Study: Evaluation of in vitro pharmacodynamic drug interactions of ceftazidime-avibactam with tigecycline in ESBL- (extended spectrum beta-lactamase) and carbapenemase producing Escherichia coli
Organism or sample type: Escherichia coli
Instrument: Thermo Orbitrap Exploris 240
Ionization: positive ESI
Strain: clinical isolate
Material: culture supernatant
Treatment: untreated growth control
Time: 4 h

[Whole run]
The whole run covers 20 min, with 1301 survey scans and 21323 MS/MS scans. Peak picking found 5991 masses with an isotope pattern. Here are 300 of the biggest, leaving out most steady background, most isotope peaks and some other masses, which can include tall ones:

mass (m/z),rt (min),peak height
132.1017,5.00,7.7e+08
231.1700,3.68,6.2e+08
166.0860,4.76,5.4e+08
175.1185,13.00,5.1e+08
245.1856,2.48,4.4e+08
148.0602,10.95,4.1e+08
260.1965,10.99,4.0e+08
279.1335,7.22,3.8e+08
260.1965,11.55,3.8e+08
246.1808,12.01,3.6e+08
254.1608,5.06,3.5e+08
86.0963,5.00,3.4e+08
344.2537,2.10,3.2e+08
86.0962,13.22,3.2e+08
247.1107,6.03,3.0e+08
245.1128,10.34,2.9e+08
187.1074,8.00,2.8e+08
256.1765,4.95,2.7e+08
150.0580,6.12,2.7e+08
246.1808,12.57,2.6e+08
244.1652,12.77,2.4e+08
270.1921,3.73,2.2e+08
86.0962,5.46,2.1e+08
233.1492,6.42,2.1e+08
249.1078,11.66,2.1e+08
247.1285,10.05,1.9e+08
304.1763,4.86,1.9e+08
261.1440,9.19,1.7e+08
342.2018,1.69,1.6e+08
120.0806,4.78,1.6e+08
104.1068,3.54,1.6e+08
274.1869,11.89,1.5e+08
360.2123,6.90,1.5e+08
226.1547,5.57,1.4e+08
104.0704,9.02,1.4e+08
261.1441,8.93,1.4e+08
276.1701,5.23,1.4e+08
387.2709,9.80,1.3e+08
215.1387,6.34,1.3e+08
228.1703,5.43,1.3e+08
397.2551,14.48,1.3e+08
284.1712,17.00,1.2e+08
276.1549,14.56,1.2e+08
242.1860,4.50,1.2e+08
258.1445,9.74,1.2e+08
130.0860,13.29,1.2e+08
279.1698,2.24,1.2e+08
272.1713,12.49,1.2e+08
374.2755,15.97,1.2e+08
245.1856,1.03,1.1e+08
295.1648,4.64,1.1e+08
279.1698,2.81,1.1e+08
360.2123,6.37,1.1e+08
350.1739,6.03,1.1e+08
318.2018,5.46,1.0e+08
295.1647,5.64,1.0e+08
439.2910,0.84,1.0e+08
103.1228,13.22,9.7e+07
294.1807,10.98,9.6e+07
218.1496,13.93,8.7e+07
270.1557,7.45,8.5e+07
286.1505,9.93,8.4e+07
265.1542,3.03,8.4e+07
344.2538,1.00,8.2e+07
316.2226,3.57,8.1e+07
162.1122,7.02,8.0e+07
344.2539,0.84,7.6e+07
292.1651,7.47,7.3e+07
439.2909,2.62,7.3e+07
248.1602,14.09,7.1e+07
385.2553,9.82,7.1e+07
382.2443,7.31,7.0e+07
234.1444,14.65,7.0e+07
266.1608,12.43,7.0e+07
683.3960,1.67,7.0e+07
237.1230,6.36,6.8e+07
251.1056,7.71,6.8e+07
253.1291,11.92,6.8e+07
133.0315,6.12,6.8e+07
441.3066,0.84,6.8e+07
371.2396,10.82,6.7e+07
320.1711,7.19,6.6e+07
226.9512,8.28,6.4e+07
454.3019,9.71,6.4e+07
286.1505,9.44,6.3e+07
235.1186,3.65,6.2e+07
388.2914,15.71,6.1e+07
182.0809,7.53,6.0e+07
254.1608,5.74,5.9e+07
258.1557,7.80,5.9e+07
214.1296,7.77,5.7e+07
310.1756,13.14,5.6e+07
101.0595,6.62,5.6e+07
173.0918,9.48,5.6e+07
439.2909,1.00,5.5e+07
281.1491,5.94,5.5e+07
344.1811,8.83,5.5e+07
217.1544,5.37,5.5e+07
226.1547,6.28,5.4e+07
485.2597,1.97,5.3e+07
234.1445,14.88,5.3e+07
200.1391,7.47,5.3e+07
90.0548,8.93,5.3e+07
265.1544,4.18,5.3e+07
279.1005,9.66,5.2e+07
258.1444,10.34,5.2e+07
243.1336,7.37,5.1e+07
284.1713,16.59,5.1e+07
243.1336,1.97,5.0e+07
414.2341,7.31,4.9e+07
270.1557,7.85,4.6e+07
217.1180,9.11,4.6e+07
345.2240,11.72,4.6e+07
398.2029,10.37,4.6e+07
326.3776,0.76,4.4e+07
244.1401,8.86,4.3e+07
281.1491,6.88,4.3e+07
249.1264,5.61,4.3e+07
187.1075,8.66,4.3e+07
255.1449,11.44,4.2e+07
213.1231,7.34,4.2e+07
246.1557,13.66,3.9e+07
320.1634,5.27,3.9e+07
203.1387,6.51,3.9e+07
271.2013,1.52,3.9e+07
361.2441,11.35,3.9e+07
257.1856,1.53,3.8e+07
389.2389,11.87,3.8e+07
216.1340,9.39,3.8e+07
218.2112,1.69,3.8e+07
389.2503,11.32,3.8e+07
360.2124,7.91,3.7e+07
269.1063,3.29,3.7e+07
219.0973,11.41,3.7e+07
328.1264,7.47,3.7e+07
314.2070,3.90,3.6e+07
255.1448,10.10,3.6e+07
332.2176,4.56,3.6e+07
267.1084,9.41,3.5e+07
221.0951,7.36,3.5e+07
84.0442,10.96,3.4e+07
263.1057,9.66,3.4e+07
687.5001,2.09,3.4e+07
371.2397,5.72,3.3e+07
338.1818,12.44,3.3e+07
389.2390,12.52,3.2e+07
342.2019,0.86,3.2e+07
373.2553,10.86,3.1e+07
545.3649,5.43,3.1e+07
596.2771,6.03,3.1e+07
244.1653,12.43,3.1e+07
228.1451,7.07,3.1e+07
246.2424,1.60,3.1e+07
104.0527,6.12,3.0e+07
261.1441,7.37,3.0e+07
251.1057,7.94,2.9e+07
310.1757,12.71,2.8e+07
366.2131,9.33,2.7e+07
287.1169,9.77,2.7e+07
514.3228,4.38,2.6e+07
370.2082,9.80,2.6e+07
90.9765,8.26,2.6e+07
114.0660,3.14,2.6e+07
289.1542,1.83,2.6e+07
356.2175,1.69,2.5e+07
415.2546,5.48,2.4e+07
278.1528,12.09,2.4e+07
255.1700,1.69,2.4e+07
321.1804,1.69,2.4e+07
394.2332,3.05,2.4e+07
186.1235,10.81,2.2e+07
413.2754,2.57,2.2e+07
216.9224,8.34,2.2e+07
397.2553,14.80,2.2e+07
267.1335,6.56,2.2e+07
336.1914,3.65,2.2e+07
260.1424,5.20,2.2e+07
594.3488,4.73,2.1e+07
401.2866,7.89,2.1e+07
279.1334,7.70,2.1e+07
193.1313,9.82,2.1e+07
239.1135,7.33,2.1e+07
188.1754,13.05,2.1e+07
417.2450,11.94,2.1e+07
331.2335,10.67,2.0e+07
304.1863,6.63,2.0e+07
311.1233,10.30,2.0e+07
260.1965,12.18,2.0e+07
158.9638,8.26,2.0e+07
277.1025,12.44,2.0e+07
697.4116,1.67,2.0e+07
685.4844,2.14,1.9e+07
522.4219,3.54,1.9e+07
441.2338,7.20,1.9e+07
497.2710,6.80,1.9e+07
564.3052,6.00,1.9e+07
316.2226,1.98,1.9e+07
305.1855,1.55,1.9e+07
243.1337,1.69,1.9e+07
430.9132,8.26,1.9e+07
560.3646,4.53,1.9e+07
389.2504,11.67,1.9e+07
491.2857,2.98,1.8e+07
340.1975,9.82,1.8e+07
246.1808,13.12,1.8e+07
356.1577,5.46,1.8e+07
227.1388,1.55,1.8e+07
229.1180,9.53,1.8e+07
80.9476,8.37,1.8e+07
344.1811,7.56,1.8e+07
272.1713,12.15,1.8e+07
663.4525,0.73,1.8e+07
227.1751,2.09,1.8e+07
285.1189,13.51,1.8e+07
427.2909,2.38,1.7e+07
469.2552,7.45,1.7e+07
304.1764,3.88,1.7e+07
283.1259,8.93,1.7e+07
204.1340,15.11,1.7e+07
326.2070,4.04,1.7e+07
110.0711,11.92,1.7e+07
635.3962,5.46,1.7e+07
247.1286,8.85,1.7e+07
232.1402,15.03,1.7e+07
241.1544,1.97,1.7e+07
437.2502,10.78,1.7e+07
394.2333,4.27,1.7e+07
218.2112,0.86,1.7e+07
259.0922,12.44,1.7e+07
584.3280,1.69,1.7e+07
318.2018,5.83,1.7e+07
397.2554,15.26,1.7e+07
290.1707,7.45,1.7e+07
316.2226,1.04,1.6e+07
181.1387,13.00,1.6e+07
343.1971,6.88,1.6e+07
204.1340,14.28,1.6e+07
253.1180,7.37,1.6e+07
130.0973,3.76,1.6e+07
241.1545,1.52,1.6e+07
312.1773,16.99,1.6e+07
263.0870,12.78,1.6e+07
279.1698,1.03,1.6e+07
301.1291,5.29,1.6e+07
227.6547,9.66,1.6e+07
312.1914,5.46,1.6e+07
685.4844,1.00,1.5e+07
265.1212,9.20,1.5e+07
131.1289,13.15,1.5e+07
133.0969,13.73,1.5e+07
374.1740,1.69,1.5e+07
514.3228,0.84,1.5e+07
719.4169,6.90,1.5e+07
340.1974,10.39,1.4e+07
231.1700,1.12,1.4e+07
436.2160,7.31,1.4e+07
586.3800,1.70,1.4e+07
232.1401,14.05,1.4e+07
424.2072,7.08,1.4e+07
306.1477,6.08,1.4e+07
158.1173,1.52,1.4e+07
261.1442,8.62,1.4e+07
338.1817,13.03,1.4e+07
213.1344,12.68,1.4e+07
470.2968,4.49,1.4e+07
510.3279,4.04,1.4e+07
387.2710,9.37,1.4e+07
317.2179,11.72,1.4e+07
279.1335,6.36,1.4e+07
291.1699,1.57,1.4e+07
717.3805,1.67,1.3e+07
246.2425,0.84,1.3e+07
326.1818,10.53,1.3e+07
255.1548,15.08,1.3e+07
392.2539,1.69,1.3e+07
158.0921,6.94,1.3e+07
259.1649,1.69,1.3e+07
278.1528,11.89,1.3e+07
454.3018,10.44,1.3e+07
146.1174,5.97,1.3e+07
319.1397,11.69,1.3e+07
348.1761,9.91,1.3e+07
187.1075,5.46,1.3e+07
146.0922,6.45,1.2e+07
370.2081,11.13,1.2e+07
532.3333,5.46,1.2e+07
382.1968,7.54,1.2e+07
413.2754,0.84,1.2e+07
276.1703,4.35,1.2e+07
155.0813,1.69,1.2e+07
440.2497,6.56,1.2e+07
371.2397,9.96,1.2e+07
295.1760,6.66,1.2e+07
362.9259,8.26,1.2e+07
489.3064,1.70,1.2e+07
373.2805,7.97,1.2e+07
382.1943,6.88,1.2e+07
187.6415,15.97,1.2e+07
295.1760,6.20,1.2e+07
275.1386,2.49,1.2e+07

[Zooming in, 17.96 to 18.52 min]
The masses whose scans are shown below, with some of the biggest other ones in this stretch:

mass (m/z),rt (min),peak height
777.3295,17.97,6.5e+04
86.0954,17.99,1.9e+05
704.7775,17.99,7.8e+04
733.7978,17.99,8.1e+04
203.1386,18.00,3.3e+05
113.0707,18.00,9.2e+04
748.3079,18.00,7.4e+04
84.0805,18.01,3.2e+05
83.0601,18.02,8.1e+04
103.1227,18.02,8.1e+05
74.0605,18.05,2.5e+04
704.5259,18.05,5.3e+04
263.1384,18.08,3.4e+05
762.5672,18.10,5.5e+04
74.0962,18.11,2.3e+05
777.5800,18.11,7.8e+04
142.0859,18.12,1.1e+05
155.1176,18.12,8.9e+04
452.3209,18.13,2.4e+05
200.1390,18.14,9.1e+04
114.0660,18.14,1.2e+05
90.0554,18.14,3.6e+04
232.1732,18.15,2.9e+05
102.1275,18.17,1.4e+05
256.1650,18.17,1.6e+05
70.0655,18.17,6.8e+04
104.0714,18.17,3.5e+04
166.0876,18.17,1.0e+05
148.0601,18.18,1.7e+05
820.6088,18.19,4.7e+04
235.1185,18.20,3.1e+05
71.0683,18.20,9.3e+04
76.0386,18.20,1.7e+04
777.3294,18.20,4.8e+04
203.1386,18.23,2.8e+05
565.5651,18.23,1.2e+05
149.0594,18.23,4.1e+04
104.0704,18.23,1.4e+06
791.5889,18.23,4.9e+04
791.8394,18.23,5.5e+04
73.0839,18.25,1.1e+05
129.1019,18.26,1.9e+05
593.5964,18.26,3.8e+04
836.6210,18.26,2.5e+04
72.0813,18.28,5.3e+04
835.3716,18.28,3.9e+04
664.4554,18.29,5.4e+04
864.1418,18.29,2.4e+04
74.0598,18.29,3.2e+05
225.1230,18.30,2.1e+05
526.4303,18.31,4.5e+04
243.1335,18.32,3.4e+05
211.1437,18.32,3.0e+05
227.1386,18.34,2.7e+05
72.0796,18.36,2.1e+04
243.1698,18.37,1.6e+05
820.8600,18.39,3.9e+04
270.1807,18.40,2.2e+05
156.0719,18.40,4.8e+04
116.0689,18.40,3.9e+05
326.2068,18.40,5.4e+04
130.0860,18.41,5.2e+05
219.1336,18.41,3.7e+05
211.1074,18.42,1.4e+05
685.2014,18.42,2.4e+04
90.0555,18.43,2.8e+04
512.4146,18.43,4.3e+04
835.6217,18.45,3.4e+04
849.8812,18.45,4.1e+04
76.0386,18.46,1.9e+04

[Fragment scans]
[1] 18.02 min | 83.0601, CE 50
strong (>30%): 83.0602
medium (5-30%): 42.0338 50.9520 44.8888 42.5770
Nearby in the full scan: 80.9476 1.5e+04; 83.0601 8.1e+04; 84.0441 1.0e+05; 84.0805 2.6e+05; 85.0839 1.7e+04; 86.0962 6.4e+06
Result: The ion is C4H7N2+.

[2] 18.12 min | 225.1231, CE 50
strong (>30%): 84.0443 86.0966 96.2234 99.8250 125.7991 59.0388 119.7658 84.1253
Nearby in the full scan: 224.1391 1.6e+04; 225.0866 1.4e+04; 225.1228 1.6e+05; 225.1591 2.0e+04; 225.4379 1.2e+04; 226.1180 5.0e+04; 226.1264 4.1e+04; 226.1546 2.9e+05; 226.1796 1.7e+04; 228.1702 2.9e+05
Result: The ion is C11H17N2O3+. Some main peaks are unassigned, so the spectrum may be mixed.

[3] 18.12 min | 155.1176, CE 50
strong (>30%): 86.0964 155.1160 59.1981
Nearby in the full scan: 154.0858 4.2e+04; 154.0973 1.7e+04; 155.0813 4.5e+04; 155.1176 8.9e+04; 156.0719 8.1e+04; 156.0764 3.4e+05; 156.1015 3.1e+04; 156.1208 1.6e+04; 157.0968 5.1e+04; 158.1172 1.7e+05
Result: The ion is C8H15N2O+. This scan alone may not settle the call. Estimated probability 0.97.
Assigned peaks: 86.0964 = C5H12N+ (loss of C3H3NO); 155.1160 = precursor

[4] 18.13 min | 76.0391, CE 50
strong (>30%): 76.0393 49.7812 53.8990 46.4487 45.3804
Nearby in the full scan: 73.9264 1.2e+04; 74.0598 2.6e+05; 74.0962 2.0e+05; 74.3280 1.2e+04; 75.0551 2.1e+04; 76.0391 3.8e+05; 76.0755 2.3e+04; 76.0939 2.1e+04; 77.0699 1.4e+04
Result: Tentative composition C2H6NO2+. This scan alone may not settle the call.

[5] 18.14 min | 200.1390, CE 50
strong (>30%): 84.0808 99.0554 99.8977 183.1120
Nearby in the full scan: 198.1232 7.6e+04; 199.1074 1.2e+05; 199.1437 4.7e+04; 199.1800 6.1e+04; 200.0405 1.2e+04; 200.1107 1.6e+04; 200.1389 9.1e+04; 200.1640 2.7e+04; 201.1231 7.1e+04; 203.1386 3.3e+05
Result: Likely formula C9H17N3O2 ([M+H]+, ion C9H18N3O2+). Estimated probability 0.71.
Assigned peaks: 84.0808 = C5H10N+ (loss of C4H8N2O2); 99.0554 = C4H7N2O+ (loss of C5H11NO); 183.1120 = C9H15N2O2+ (loss of NH3)

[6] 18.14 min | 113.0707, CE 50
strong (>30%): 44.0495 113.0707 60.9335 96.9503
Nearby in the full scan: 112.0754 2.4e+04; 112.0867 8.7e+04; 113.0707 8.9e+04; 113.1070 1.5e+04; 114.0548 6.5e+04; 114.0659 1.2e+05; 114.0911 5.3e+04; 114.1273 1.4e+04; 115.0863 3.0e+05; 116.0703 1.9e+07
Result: Tentative composition C5H9N2O+. Estimated probability 0.89.
Assigned peaks: 44.0495 = C2H6N+ (loss of C3H3NO); 113.0707 = precursor

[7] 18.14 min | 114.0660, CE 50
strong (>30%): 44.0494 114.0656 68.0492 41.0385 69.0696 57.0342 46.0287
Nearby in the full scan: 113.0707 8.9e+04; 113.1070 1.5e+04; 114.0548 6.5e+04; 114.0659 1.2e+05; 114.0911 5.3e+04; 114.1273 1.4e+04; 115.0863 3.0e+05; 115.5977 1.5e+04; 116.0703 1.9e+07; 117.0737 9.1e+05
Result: Likely formula C4H7N3O ([M+H]+, ion C4H8N3O+). Estimated probability 0.88. The spectrum may be mixed.
Assigned peaks: 41.0385 = C3H5+ (loss of CH3N3O); 44.0494 = C2H6N+ (loss of C2H2N2O); 46.0287 = CH4NO+ (loss of C3H4N2); 57.0342 = C3H5O+ (loss of CH3N3); 114.0656 = precursor
Possible structures for C4H7N3O [M+H]+ (probability): Creatinine, CN1CC(=O)NC1=N, p=0.16; other, p=0.84

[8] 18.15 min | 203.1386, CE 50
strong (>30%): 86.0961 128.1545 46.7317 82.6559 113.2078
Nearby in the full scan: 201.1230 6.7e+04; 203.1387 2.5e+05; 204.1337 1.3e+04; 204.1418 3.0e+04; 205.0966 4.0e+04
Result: The ion is C9H19N2O3+. This scan alone may not settle the call. Some main peaks are unassigned, so the spectrum may be mixed.

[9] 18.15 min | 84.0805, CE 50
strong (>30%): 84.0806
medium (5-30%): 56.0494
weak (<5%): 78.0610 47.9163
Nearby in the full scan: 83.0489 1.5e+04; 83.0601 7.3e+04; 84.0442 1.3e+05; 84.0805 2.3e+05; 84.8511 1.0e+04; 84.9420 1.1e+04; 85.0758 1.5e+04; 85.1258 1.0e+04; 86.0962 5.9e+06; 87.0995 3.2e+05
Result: Likely formula C5H9N ([M+H]+, ion C5H10N+). Estimated probability 0.75.
Assigned peaks: 56.0494 = C3H6N+ (loss of C2H4); 84.0806 = precursor

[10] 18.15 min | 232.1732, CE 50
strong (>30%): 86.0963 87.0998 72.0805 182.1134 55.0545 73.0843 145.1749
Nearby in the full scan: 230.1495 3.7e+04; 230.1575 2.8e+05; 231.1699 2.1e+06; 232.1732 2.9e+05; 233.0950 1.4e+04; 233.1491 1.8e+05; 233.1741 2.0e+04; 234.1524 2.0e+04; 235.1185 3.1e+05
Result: The ion is C11H23N2O3+. The selected precursor is its M+1 isotope peak.

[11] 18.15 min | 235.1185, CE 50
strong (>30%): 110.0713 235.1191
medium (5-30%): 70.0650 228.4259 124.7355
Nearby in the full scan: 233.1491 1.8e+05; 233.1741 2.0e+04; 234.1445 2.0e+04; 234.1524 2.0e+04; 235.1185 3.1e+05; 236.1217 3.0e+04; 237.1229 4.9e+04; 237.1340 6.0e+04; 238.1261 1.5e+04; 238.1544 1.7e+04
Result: [M+H]+ of C11H14N4O2, probably Cyclo(his-pro), O=C1C(Cc2cnc[nH]2)N=C(O)C2CCCN12. Estimated probability 0.88. Likely class: Carboxylic acids and derivatives.
Assigned peaks: 70.0650 = C4H8N+ pyrrolinium (proline/pyrrolidine immonium); 110.0713 = C5H8N3+ histidine immonium; 235.1191 = precursor
Possible structures (probability): Cyclo(his-pro), O=C1C(Cc2cnc[nH]2)N=C(O)C2CCCN12 as [M+H]+, p=0.88; Pro-His, O=C(O)C(Cc1cnc[nH]1)NC(=O)C1CCCN1 as [M+H-H2O]+, p=0.05; other, p=0.07

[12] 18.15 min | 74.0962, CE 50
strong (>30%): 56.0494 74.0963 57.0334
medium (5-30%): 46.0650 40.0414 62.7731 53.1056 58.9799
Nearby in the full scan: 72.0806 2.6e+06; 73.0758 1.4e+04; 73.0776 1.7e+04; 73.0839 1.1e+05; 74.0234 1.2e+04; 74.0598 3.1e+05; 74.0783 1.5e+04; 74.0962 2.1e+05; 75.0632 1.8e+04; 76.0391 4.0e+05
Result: The ion is C4H12N+. This scan alone may not settle the call. The spectrum may be mixed.

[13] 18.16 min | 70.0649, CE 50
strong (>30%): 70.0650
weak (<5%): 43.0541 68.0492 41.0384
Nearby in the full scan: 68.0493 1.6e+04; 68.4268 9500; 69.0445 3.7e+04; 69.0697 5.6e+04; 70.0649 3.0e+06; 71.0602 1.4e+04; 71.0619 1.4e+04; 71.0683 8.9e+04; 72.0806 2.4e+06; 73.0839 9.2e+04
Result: The ion is C4H8N+. Estimated probability 0.99.
Assigned peaks: 41.0384 = C3H5+ (loss of CH3N); 43.0541 = C3H7+ (loss of HCN); 70.0650 = precursor

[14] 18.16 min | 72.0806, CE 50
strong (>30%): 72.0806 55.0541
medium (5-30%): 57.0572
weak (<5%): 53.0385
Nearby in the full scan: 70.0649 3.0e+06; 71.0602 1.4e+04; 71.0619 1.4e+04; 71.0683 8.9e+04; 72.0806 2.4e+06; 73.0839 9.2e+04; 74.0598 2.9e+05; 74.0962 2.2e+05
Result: The ion is C4H10N+. Estimated probability 1.00.
Assigned peaks: 55.0541 = C4H7+ (loss of NH3); 72.0806 = precursor

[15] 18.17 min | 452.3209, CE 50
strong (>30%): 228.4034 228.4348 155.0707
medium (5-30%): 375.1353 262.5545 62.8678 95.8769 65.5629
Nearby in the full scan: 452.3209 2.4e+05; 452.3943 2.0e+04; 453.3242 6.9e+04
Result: The ion is C22H46NO8+. This scan alone may not settle the call. Some main peaks are unassigned, so the spectrum may be mixed.

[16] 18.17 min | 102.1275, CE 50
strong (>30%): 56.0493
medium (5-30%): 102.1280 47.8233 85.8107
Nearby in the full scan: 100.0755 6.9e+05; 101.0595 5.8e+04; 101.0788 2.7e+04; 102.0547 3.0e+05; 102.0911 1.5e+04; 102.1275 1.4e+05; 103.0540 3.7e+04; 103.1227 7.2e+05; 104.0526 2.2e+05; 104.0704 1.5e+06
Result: The ion is C6H16N+. This scan alone may not settle the call. The spectrum may be mixed.

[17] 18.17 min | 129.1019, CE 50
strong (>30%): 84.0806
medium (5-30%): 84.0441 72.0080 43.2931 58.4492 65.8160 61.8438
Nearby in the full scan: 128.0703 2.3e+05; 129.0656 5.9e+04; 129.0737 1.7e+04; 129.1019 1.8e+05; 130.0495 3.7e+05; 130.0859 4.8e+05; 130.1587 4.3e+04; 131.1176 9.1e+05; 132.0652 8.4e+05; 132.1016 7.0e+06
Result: Likely formula C6H12N2O ([M+H]+, ion C6H13N2O+). Estimated probability 0.83. Likely class: Carboxylic acids and derivatives.
Assigned peaks: 84.0441 = C4H6NO+ (loss of C2H7N); 84.0806 = C5H10N+ (loss of CH3NO)
Possible structures for C6H12N2O [M+H]+ (probability): NC1CCCCNC1=O, p=0.33; other, p=0.67

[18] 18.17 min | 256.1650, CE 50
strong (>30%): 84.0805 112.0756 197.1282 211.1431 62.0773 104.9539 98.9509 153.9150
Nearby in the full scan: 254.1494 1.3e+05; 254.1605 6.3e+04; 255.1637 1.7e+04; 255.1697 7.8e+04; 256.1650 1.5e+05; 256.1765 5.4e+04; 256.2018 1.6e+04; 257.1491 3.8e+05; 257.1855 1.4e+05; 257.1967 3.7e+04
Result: Tentative composition C12H22N3O3+. This scan alone may not settle the call. Estimated probability 0.87.
Assigned peaks: 84.0805 = C5H10N+ (loss of C7H12N2O3); 112.0756 = C6H10NO+ (loss of C6H12N2O2); 197.1282 = C10H17N2O2+ (loss of C2H5NO); 211.1431 = C11H19N2O2+ (loss of CH3NO)

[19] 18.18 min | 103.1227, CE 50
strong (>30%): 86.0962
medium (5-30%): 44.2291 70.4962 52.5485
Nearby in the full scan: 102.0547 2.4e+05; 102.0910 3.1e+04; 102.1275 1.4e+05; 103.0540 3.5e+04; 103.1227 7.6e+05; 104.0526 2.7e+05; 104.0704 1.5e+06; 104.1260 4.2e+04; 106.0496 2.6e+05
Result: Likely formula C5H14N2 ([M+H]+, ion C5H15N2+). Estimated probability 0.90. Likely class: Organonitrogen compounds. This scan alone may not settle the call.
Assigned peaks: 86.0962 = C5H12N+ (loss of NH3)
Possible structures for C5H14N2 [M+H]+ (probability): Cadaverine, NCCCCCN, p=0.38; Dimethylaminopropylamine, CN(C)CCCN, p=0.03; other, p=0.59

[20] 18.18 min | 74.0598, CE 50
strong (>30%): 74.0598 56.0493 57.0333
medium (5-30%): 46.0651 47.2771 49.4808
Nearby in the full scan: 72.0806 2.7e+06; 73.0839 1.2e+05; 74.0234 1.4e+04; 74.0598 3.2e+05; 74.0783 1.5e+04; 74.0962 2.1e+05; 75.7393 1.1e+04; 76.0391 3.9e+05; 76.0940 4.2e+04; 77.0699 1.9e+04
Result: Likely formula C3H7NO ([M+H]+, ion C3H8NO+). Estimated probability 0.89.
Assigned peaks: 46.0651 = C2H8N+ (loss of CO); 56.0493 = C3H6N+ (loss of H2O); 57.0333 = C3H5O+ (loss of NH3); 74.0598 = precursor
Possible structures for C3H7NO [M+H]+ (probability): Aminoacetone, CC(=O)CN, p=0.39; Propanamide, CCC(N)=O, p=0.09; 2-aminoprop-2-en-1-ol, C=C(N)CO, p=0.03; other, p=0.49

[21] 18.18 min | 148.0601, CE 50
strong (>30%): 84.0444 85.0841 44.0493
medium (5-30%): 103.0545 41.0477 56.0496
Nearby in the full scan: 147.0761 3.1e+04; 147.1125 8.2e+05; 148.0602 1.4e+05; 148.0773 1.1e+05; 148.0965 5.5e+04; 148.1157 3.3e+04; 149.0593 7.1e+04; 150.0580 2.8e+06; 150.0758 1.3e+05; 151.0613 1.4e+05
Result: Tentatively glutamic acid, NC(CCC(=O)O)C(=O)O (C5H9NO4, [M+H]+). Estimated probability 0.59. Likely class: Carboxylic acids and derivatives. The spectrum may be mixed.
Assigned peaks: 44.0493 = C2H6N+ (loss of C3H4O4); 56.0496 = C3H6N+ (loss of C2H4O4); 84.0444 = C4H6NO+ (loss of CH2O2 + H2O)
Possible structures for C5H9NO4 [M+H]+ (probability): glutamic acid, NC(CCC(=O)O)C(=O)O, p=0.59; other, p=0.41

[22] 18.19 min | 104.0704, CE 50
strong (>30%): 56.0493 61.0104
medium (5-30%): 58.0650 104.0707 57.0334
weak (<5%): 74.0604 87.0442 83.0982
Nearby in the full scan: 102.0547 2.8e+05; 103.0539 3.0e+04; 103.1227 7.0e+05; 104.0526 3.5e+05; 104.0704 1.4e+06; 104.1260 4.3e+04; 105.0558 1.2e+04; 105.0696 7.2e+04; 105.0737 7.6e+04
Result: Likely formula C4H9NO2 ([M+H]+, ion C4H10NO2+). Estimated probability 0.86.
Assigned peaks: 56.0493 = C3H6N+ (loss of CH4O2); 57.0334 = C3H5O+ (loss of CH5NO); 58.0650 = C3H8N+ (loss of CH2O2); 104.0707 = precursor
Possible structures for C4H9NO2 [M+H]+ (probability): (3-aminooxetan-3-yl)methanol, NC1(CO)COC1, p=0.11; other, p=0.89

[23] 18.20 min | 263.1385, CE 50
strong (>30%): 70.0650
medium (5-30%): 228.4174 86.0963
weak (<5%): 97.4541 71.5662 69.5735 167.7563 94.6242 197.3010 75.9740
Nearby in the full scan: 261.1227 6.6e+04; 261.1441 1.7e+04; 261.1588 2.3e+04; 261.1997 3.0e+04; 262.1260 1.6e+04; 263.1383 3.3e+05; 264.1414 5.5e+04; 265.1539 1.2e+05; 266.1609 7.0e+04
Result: Tentative composition C14H19N2O3+. Estimated probability 0.52.
Assigned peaks: 70.0650 = C4H8N+ (loss of C10H11NO3); 86.0963 = C5H12N+ (loss of C9H7NO3)
Possible structures for C14H18N2O3 [M+H]+ (probability): Prolylyphenylalanine, O=C(O)C(Cc1ccccc1)NC(=O)C1CCCN1, p=0.29; other, p=0.71

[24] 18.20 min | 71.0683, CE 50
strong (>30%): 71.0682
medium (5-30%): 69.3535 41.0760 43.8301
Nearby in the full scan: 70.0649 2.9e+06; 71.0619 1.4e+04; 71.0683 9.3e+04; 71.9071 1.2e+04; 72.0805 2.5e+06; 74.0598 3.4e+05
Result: Tentative composition C4H8N+. The selected precursor is its M+1 isotope peak.

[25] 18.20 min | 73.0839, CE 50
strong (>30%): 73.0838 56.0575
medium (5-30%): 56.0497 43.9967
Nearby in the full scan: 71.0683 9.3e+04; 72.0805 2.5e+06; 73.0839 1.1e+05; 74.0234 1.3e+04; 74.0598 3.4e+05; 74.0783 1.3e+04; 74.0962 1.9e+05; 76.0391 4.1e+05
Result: The ion is C4H10N+. The selected precursor is its M+1 isotope peak.

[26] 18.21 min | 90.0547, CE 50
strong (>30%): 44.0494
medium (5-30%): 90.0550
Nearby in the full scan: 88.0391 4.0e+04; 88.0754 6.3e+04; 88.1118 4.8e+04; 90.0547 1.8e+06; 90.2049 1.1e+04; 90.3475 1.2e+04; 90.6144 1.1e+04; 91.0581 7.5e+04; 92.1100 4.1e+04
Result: Likely formula C3H7NO2 ([M+H]+, ion C3H8NO2+). This scan alone may not settle the call. Estimated probability 0.71.
Assigned peaks: 44.0494 = C2H6N+ (loss of CH2O2); 90.0550 = precursor
Possible structures for C3H7NO2 [M+H]+ (probability): Alanine, CC(N)C(=O)O, p=0.31; Sarcosine, CNCC(=O)O, p=0.03; beta-Alanine, NCCC(=O)O, p=0.03; other, p=0.63

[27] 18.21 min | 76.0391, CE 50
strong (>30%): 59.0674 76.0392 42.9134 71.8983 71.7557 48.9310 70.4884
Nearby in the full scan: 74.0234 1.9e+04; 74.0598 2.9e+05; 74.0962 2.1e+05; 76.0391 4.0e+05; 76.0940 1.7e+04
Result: Tentative composition C2H6NO2+. This scan alone may not settle the call. Some main peaks are unassigned, so the spectrum may be mixed.

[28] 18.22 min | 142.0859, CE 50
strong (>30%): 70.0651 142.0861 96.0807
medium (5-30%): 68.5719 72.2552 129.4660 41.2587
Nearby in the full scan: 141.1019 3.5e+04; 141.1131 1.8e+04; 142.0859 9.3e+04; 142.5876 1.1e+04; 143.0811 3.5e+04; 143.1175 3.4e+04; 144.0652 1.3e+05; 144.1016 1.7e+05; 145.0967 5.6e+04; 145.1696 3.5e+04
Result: The ion is C7H12NO2+. Estimated probability 1.00.
Assigned peaks: 70.0651 = C4H8N+ (loss of C3H4O2); 96.0807 = C6H10N+ (loss of CH2O2); 142.0861 = precursor
Possible structures for C7H11NO2 [M+H]+ (probability): CC1OC(=O)C2CCCN12, p=0.18; other, p=0.82

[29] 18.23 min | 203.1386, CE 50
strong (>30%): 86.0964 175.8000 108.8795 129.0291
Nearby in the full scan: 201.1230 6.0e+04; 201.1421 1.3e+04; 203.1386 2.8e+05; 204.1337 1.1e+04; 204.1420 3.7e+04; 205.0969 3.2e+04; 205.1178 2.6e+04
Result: Tentative composition C9H19N2O3+. Some main peaks are unassigned, so the spectrum may be mixed.

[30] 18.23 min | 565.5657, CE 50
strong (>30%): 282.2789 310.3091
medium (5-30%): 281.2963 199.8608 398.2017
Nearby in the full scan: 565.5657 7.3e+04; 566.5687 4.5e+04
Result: The ion is C36H73N2O2+.

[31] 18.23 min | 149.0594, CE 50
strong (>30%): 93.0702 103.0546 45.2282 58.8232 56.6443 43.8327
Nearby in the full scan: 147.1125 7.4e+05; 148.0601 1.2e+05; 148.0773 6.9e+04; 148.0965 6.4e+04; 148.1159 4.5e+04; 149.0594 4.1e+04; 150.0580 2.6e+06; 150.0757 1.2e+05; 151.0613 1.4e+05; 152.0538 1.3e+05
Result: Likely formula C9H8O2 ([M+H]+, ion C9H9O2+). Some main peaks are unassigned, so the spectrum may be mixed.

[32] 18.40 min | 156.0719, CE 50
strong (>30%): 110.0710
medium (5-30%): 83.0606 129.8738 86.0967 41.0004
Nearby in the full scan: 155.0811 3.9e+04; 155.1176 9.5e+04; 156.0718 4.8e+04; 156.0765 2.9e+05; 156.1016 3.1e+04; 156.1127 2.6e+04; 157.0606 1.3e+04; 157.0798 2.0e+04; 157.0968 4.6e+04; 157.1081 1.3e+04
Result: Low-mass fragments fit 83.0606 C4H7N2+. The spectrum may be mixed.

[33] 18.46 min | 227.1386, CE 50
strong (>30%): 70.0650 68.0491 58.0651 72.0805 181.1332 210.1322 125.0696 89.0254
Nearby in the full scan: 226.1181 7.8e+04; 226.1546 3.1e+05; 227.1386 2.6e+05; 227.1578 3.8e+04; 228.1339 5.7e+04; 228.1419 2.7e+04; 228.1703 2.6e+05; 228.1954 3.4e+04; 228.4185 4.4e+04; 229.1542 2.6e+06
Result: Likely formula C11H18N2O3 ([M+H]+, ion C11H19N2O3+). Estimated probability 0.85.
Assigned peaks: 58.0651 = C3H8N+ (loss of C8H11NO3); 68.0491 = C4H6N+ (loss of C7H13NO3); 70.0650 = C4H8N+ (loss of C7H11NO3); 72.0805 = C4H10N+ (loss of C7H9NO3); 181.1332 = C10H17N2O+ (loss of CH2O2)

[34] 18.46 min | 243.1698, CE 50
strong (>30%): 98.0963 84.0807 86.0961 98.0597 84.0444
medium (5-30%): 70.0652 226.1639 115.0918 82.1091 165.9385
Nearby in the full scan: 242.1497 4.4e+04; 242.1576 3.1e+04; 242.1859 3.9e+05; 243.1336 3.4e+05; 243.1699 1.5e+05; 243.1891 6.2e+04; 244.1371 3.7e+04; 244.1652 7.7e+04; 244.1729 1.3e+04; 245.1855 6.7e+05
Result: The ion is C12H23N2O3+. Estimated probability 0.96.
Assigned peaks: 70.0652 = C4H8N+ (loss of C8H15NO3); 84.0444 = C4H6NO+ (loss of C8H17NO2); 84.0807 = C5H10N+ (loss of C7H13NO3); 86.0961 = C5H12N+ (loss of C7H11NO3); 98.0597 = C5H8NO+ (loss of C7H15NO2); 98.0963 = C6H12N+ (loss of C6H11NO3)

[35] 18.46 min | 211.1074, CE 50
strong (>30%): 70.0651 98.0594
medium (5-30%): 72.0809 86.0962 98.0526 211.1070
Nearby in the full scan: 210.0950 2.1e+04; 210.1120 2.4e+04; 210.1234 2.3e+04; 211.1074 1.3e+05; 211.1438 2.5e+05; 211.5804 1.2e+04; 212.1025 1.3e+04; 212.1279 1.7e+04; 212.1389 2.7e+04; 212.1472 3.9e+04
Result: The ion is C10H15N2O3+. Estimated probability 0.99.
Assigned peaks: 70.0651 = C4H8N+ (loss of C6H7NO3); 72.0809 = C4H10N+ (loss of C6H5NO3); 86.0962 = C5H12N+ (loss of C5H3NO3); 98.0594 = C5H8NO+ (loss of C5H7NO2); 211.1070 = precursor

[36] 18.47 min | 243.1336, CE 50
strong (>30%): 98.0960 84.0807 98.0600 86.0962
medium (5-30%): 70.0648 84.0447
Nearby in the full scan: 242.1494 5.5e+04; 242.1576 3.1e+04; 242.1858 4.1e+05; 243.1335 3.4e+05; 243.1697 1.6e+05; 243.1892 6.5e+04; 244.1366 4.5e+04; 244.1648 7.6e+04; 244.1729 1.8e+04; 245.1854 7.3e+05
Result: The ion is C11H19N2O4+. Estimated probability 0.99.
Assigned peaks: 70.0648 = C4H8N+ (loss of C7H11NO4); 84.0447 = C4H6NO+ (loss of C7H13NO3); 84.0807 = C5H10N+ (loss of C6H9NO4); 86.0962 = C5H12N+ (loss of C6H7NO4); 98.0600 = C5H8NO+ (loss of C6H11NO3); 98.0960 = C6H12N+ (loss of C5H7NO4)

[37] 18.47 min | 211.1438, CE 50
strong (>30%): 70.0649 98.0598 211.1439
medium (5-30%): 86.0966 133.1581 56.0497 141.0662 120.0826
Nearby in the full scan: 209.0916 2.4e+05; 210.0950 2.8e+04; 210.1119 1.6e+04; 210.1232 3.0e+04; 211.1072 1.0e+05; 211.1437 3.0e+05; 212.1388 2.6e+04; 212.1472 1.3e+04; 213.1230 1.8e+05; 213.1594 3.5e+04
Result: The ion is C11H19N2O2+. Estimated probability 1.00. Likely class: Carboxylic acids and derivatives.
Assigned peaks: 56.0497 = C3H6N+ (loss of C8H13NO2); 70.0649 = C4H8N+ (loss of C7H11NO2); 86.0966 = C5H12N+ (loss of C6H7NO2); 98.0598 = C5H8NO+ (loss of C6H11NO); 141.0662 = C6H9N2O2+ (loss of C5H10); 211.1439 = precursor

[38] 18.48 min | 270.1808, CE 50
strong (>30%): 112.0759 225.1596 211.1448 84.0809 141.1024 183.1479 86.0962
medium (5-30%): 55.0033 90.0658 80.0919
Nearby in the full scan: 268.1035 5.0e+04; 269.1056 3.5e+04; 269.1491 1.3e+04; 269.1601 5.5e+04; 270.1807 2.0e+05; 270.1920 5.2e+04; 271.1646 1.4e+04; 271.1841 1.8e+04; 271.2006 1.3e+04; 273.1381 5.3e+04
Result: The ion is C13H24N3O3+. Estimated probability 0.94. Likely class: Carboxylic acids and derivatives.
Assigned peaks: 84.0809 = C5H10N+ (loss of C8H14N2O3); 86.0962 = C5H12N+ (loss of C8H12N2O3); 112.0759 = C6H10NO+ (loss of C7H14N2O2); 141.1024 = C7H13N2O+ (loss of C6H11NO2); 211.1448 = C11H19N2O2+ (loss of C2H5NO); 225.1596 = C12H21N2O2+ (loss of CH3NO)

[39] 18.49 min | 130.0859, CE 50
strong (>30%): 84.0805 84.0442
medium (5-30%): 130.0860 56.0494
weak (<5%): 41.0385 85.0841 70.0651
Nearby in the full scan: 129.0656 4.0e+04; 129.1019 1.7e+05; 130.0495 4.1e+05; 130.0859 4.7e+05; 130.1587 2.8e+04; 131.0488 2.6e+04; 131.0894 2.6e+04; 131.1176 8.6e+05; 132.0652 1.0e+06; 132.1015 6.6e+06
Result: The ion is C6H12NO2+. Estimated probability 1.00. Likely class: Carboxylic acids and derivatives.
Assigned peaks: 56.0494 = C3H6N+ (loss of C3H6O2); 84.0442 = C4H6NO+ (loss of C2H6O); 84.0805 = C5H10N+ (loss of CH2O2); 130.0860 = precursor

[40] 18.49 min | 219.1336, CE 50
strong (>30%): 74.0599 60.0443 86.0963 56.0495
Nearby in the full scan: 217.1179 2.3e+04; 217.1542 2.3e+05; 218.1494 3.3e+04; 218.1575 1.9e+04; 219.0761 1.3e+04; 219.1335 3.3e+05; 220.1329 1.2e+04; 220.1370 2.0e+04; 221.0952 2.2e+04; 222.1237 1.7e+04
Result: Likely formula C9H18N2O4 ([M+H]+, ion C9H19N2O4+). Estimated probability 0.99. Likely class: Carboxylic acids and derivatives.
Assigned peaks: 56.0495 = C3H6N+ (loss of C6H13NO4); 60.0443 = C2H6NO+ (loss of C7H13NO3); 74.0599 = C3H8NO+ (loss of C6H11NO3); 86.0963 = C5H12N+ (loss of C4H7NO4)

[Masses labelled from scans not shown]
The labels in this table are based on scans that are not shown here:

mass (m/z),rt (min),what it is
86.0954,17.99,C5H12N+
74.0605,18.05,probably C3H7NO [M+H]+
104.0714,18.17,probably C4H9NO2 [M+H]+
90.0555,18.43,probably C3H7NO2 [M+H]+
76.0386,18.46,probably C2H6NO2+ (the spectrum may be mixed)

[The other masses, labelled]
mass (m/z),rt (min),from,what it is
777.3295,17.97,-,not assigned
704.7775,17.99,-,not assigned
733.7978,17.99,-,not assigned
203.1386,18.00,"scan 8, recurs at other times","probably C9H19N2O3+ (the spectrum may be mixed) (perhaps background, or a peak's tail)"
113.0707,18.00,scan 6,tentatively C5H9N2O+
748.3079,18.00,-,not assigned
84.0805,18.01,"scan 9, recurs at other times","probably C5H9N [M+H]+ (perhaps background, or a peak's tail)"
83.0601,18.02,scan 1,probably C4H7N2+
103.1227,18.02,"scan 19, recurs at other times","probably C5H14N2 [M+H]+ (perhaps background, or a peak's tail)"
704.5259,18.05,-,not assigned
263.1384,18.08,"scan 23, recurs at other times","tentatively C14H19N2O3+ (perhaps background, or a peak's tail)"
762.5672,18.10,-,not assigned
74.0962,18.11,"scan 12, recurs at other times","probably C4H12N+ (the spectrum may be mixed) (perhaps background, or a peak's tail)"
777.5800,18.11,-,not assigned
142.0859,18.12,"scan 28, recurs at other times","C7H12NO2+ (perhaps background, or a peak's tail)"
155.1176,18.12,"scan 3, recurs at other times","probably C8H15N2O+ (perhaps background, or a peak's tail)"
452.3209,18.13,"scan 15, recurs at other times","probably C22H46NO8+ (the spectrum may be mixed) (perhaps background, or a peak's tail)"
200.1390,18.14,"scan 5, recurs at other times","probably C9H17N3O2 [M+H]+ (perhaps background, or a peak's tail)"
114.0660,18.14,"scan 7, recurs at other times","probably C4H7N3O [M+H]+ (the spectrum may be mixed) (perhaps background, or a peak's tail)"
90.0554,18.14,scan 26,probably C3H7NO2 [M+H]+
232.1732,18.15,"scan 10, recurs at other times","perhaps an isotope peak of C11H23N2O3+ (perhaps background, or a peak's tail)"
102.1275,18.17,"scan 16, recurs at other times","probably C6H16N+ (the spectrum may be mixed) (perhaps background, or a peak's tail)"
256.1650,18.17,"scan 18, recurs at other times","tentatively C12H22N3O3+ (perhaps background, or a peak's tail)"
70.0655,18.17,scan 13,C4H8N+
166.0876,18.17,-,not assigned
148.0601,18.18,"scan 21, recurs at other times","tentatively glutamic acid, C5H9NO4 [M+H]+ (the spectrum may be mixed) (perhaps background, or a peak's tail)"
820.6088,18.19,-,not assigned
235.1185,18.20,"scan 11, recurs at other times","likely Cyclo(his-pro), C11H14N4O2 [M+H]+ (perhaps background, or a peak's tail)"
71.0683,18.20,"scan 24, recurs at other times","perhaps an isotope peak of C4H8N+ (perhaps background, or a peak's tail)"
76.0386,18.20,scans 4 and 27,tentatively C2H6NO2+
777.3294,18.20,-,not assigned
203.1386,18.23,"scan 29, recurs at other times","tentatively C9H19N2O3+ (the spectrum may be mixed) (perhaps background, or a peak's tail)"
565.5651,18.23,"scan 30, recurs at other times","probably C36H73N2O2+ (perhaps background, or a peak's tail)"
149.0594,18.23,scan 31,probably C9H8O2 [M+H]+ (the spectrum may be mixed)
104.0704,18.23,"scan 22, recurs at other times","probably C4H9NO2 [M+H]+ (perhaps background, or a peak's tail)"
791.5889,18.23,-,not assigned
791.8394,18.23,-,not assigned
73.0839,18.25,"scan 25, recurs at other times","perhaps an isotope peak of C4H10N+ (perhaps background, or a peak's tail)"
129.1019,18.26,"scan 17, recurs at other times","probably C6H12N2O [M+H]+ (perhaps background, or a peak's tail)"
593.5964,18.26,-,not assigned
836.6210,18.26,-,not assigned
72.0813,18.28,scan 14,C4H10N+
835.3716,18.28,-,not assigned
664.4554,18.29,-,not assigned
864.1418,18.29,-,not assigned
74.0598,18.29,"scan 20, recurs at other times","probably C3H7NO [M+H]+ (perhaps background, or a peak's tail)"
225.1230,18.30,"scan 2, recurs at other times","probably C11H17N2O3+ (the spectrum may be mixed) (perhaps background, or a peak's tail)"
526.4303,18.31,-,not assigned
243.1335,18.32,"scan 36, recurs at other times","C11H19N2O4+ (perhaps background, or a peak's tail)"
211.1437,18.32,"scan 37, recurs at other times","C11H19N2O2+ (perhaps background, or a peak's tail)"
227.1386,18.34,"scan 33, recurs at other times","probably C11H18N2O3 [M+H]+ (perhaps background, or a peak's tail)"
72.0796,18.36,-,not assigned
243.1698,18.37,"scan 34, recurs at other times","C12H23N2O3+ (perhaps background, or a peak's tail)"
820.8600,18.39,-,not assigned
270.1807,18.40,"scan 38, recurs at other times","C13H24N3O3+ (perhaps background, or a peak's tail)"
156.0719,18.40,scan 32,not assigned
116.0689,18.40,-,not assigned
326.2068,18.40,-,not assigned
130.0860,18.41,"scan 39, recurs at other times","C6H12NO2+ (perhaps background, or a peak's tail)"
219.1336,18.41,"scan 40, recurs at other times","probably C9H18N2O4 [M+H]+ (perhaps background, or a peak's tail)"
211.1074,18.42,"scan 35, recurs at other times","C10H15N2O3+ (perhaps background, or a peak's tail)"
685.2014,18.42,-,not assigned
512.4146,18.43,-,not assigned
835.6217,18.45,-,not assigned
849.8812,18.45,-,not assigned